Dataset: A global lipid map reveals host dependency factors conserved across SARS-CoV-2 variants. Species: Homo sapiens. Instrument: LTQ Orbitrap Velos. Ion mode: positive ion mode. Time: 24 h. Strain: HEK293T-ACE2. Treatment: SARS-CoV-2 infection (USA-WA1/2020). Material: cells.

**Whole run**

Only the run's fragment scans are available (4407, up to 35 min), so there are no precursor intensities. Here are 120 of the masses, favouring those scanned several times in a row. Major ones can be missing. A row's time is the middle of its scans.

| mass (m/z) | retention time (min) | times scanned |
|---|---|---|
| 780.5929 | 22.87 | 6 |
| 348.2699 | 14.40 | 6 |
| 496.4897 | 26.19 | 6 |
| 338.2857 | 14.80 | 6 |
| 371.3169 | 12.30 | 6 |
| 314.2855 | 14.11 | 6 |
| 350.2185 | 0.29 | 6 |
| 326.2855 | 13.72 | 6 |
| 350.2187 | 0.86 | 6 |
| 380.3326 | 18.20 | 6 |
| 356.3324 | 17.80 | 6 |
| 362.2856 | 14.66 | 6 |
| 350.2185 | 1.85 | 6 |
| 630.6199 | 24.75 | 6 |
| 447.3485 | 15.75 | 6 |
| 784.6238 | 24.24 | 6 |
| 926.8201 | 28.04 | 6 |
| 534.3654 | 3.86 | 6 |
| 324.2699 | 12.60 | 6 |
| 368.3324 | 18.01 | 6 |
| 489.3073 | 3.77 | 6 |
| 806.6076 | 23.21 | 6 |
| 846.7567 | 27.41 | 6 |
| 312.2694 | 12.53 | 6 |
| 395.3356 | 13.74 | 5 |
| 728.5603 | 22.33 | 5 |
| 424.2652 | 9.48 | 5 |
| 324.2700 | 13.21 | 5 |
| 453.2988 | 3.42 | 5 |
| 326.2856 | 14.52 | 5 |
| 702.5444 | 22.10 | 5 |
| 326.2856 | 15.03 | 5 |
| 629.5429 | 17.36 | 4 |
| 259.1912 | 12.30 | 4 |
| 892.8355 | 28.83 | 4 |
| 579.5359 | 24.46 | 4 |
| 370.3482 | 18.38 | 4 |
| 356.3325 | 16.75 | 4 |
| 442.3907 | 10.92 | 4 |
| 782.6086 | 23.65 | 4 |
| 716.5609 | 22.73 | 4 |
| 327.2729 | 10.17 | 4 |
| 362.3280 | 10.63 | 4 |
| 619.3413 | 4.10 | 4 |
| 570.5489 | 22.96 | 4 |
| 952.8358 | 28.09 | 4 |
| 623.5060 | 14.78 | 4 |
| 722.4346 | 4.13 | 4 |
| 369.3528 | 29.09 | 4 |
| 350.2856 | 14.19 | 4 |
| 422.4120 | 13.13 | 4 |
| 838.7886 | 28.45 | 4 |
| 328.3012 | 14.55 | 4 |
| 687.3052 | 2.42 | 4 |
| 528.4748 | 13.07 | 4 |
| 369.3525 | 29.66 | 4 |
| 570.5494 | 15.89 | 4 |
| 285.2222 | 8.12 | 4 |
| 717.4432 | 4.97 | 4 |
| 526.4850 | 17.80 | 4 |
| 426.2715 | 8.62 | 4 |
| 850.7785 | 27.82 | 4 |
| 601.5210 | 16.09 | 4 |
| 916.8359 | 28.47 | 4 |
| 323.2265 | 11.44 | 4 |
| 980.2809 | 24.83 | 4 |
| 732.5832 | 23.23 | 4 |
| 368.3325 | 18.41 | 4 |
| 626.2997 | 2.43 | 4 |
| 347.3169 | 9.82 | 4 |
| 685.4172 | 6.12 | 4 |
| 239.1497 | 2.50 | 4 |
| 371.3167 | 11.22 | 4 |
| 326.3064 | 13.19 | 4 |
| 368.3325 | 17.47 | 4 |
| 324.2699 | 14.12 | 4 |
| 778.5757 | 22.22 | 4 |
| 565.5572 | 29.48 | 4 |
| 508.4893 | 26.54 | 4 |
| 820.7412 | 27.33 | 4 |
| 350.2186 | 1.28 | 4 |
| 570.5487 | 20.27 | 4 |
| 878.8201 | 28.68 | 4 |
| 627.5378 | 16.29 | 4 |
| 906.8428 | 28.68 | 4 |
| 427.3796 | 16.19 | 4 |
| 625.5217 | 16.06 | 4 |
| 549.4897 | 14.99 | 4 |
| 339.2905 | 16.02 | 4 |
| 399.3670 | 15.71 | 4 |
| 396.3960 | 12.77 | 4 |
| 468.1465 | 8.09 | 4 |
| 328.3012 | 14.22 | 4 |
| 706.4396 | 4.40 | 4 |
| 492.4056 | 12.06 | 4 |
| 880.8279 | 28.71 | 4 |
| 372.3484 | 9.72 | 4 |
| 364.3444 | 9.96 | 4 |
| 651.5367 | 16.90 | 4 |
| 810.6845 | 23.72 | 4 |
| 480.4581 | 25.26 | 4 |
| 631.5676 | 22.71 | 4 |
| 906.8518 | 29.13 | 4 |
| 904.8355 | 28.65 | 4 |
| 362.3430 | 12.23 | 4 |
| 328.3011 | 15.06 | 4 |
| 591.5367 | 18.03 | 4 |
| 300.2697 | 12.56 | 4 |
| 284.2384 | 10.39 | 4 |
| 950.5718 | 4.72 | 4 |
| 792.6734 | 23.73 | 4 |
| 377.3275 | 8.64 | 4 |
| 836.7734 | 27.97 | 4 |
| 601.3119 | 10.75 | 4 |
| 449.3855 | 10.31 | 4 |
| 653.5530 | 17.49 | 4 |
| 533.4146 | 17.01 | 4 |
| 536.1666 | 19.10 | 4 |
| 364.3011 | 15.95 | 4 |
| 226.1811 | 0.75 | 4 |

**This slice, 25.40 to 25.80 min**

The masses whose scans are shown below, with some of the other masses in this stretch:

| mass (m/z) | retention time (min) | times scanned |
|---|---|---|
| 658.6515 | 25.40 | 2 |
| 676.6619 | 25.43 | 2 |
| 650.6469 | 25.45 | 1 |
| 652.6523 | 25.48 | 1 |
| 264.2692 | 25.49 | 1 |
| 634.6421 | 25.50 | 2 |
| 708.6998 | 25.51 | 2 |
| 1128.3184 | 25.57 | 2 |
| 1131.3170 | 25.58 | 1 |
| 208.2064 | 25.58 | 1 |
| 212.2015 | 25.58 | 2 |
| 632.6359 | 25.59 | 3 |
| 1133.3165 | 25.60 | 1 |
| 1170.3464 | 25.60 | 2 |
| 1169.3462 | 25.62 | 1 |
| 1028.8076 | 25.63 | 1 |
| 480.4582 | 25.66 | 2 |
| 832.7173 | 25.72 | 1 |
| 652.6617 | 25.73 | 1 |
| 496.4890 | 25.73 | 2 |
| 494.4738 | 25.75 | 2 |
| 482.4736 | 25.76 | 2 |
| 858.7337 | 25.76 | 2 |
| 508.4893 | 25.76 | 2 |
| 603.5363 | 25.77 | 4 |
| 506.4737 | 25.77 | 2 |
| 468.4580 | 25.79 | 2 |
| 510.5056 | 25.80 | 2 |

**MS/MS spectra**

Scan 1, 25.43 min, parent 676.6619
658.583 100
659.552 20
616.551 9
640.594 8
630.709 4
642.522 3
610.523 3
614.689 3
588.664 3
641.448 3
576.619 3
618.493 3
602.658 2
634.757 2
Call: Reads as inorganic or metal-containing ion.

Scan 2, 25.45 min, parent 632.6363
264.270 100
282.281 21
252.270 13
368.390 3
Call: Fragments are those of a ceramide. Mass fits Cer 18:1;O2/24:0, C42H83NO3, as [M+H-H2O]+.
Fragment ions:
  252.270 = C17H34N+
  264.270 = C18H34N+
  282.281 = C18H36NO+

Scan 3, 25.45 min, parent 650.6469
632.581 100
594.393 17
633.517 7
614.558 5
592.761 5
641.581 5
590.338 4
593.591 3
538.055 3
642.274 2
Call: Ion formula probably C42H84NO3+. This scan alone may not settle the call. Much of the strong signal is not assigned to this ion.

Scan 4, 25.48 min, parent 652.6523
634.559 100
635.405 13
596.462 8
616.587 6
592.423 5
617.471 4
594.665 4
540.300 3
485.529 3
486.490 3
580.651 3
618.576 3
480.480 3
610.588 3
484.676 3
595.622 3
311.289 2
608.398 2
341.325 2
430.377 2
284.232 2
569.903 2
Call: Ion formula probably C42H84NO3+. The selected precursor is its M+2 isotope peak.

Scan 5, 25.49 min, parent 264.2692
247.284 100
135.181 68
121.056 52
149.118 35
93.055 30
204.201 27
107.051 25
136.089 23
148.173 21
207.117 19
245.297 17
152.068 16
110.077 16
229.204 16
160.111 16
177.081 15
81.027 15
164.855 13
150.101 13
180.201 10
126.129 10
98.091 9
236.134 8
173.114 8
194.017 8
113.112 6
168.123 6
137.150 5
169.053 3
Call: Ion formula probably C18H34N+. Another ion of the same compound would help confirm this. Much of the strong signal is not assigned to this ion.

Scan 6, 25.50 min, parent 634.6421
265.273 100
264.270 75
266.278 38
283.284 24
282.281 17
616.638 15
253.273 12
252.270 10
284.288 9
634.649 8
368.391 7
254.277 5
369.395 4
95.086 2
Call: The ion is C42H82NO2+. The selected precursor is its M+2 isotope peak.

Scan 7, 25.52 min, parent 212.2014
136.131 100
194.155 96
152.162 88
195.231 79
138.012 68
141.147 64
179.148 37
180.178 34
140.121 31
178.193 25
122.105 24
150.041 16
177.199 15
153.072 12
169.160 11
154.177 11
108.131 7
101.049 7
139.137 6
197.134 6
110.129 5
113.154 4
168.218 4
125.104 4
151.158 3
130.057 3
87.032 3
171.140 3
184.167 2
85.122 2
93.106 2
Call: Ion formula probably C13H26NO+. Much of the strong signal is not assigned to this ion.

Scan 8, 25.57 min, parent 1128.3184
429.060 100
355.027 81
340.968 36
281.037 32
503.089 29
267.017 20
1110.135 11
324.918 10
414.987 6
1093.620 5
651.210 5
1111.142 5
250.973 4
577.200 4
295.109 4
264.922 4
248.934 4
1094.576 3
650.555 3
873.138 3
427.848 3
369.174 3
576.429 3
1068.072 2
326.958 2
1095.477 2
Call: Reads as siloxane background ion. This scan alone may not settle the call.

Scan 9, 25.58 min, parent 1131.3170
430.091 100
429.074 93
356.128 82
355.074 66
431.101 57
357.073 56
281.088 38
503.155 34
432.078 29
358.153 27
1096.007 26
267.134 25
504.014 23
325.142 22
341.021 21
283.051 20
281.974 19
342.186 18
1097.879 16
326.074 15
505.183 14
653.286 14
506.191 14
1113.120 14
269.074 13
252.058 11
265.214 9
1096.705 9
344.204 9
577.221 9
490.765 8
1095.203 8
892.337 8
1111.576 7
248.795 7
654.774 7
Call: Reads as siloxane background ion. This scan alone may not settle the call.

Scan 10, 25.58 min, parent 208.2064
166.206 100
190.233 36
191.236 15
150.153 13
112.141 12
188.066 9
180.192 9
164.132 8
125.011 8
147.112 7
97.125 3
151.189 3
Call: Ion formula probably C14H26N+. This scan alone may not settle the call. Much of the strong signal is not assigned to this ion.

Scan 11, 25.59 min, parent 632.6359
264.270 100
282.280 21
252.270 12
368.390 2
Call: Fragments are those of a ceramide. Mass fits Cer 18:1;O2/24:0, C42H83NO3, as [M+H-H2O]+.
Fragment ions:
  252.270 = C17H34N+
  264.270 = C18H34N+
  282.280 = C18H36NO+

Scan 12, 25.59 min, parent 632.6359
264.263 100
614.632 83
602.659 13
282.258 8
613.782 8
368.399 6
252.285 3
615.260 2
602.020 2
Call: The ion is C42H82NO2+. This scan alone may not settle the call. Much of the strong signal is not assigned to this ion.

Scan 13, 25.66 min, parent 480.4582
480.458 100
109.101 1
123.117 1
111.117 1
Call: Ion formula probably C34H58N+.
Fragment ions:
  109.101 = C8H13+
  111.117 = C8H15+
  123.117 = C9H15+
  480.458 = precursor

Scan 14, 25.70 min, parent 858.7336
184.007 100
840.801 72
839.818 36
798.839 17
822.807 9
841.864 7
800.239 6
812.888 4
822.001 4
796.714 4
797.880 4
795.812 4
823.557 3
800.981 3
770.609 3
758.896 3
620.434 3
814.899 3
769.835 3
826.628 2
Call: Ion formula probably C50H101NO7P+. This scan alone may not settle the call.

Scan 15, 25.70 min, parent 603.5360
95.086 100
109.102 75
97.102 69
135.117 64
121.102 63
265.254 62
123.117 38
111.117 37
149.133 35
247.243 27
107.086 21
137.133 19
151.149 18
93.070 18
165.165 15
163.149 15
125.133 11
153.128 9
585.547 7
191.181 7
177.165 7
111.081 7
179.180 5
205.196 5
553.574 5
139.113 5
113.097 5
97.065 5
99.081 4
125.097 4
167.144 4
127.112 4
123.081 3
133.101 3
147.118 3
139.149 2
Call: Likely formula C39H72O5 ([M+H-H2O]+, ion C39H71O4+). Class: Glycerolipids.
Fragment ions:
  93.070 = C7H9+
  95.086 = C7H11+
  97.065 = C6H9O+
  97.102 = C7H13+
  99.081 = C6H11O+
  107.086 = C8H11+
  109.102 = C8H13+
  111.081 = C7H11O+
  111.117 = C8H15+
  113.097 = C7H13O+
  121.102 = C9H13+
  123.117 = C9H15+
  125.097 = C8H13O+
  125.133 = C9H17+
  127.112 = C8H15O+
  135.117 = C10H15+
  137.133 = C10H17+
  139.113 = C9H15O+
  149.133 = C11H17+
  151.149 = C11H19+
  153.128 = C10H17O+
  163.149 = C12H19+
  165.165 = C12H21+
  167.144 = C11H19O+
  177.165 = C13H21+
  179.180 = C13H23+
  191.181 = C14H23+
  205.196 = C15H25+
  247.243 = C18H31+
  265.254 = C18H33O+

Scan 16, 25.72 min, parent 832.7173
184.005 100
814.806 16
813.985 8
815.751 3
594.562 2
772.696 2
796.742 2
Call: Ion formula probably C48H99NO7P+. This scan alone may not settle the call. Much of the strong signal is not assigned to this ion.

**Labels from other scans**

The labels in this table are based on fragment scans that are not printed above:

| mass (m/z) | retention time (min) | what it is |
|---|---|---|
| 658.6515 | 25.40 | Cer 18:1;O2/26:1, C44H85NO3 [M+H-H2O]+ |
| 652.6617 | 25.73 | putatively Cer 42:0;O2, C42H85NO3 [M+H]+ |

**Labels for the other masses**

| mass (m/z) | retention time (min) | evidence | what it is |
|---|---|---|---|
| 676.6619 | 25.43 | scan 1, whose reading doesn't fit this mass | no label |
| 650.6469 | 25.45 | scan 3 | tentatively C42H84NO3+ (the spectrum may be mixed) |
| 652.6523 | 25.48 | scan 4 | perhaps an isotope peak of C42H84NO3+ |
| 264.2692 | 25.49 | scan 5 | tentatively C18H34N+ (the spectrum may be mixed) |
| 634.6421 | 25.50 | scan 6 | perhaps an isotope peak of C42H82NO2+ |
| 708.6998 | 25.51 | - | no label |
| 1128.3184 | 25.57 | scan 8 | probably a siloxane background ion |
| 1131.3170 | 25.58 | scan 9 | probably a siloxane background ion |
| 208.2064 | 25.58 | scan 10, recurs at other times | tentatively C14H26N+ (the spectrum may be mixed) (perhaps background, or a peak's tail) |
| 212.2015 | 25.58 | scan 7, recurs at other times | tentatively C13H26NO+ (the spectrum may be mixed) (perhaps background, or a peak's tail) |
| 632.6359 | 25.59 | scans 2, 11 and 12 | Cer 18:1;O2/24:0, C42H83NO3 [M+H-H2O]+ |
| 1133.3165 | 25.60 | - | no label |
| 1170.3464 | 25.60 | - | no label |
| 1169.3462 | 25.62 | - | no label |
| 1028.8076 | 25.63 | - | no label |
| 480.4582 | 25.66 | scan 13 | tentatively C34H58N+ |
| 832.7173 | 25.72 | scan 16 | tentatively C48H99NO7P+ (the spectrum may be mixed) |
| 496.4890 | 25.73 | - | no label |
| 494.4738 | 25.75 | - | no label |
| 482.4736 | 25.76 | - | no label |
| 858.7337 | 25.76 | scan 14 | tentatively C50H101NO7P+ |
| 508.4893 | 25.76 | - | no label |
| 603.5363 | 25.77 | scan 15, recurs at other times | probably C39H72O5 [M+H-H2O]+ (perhaps background, or a peak's tail) |
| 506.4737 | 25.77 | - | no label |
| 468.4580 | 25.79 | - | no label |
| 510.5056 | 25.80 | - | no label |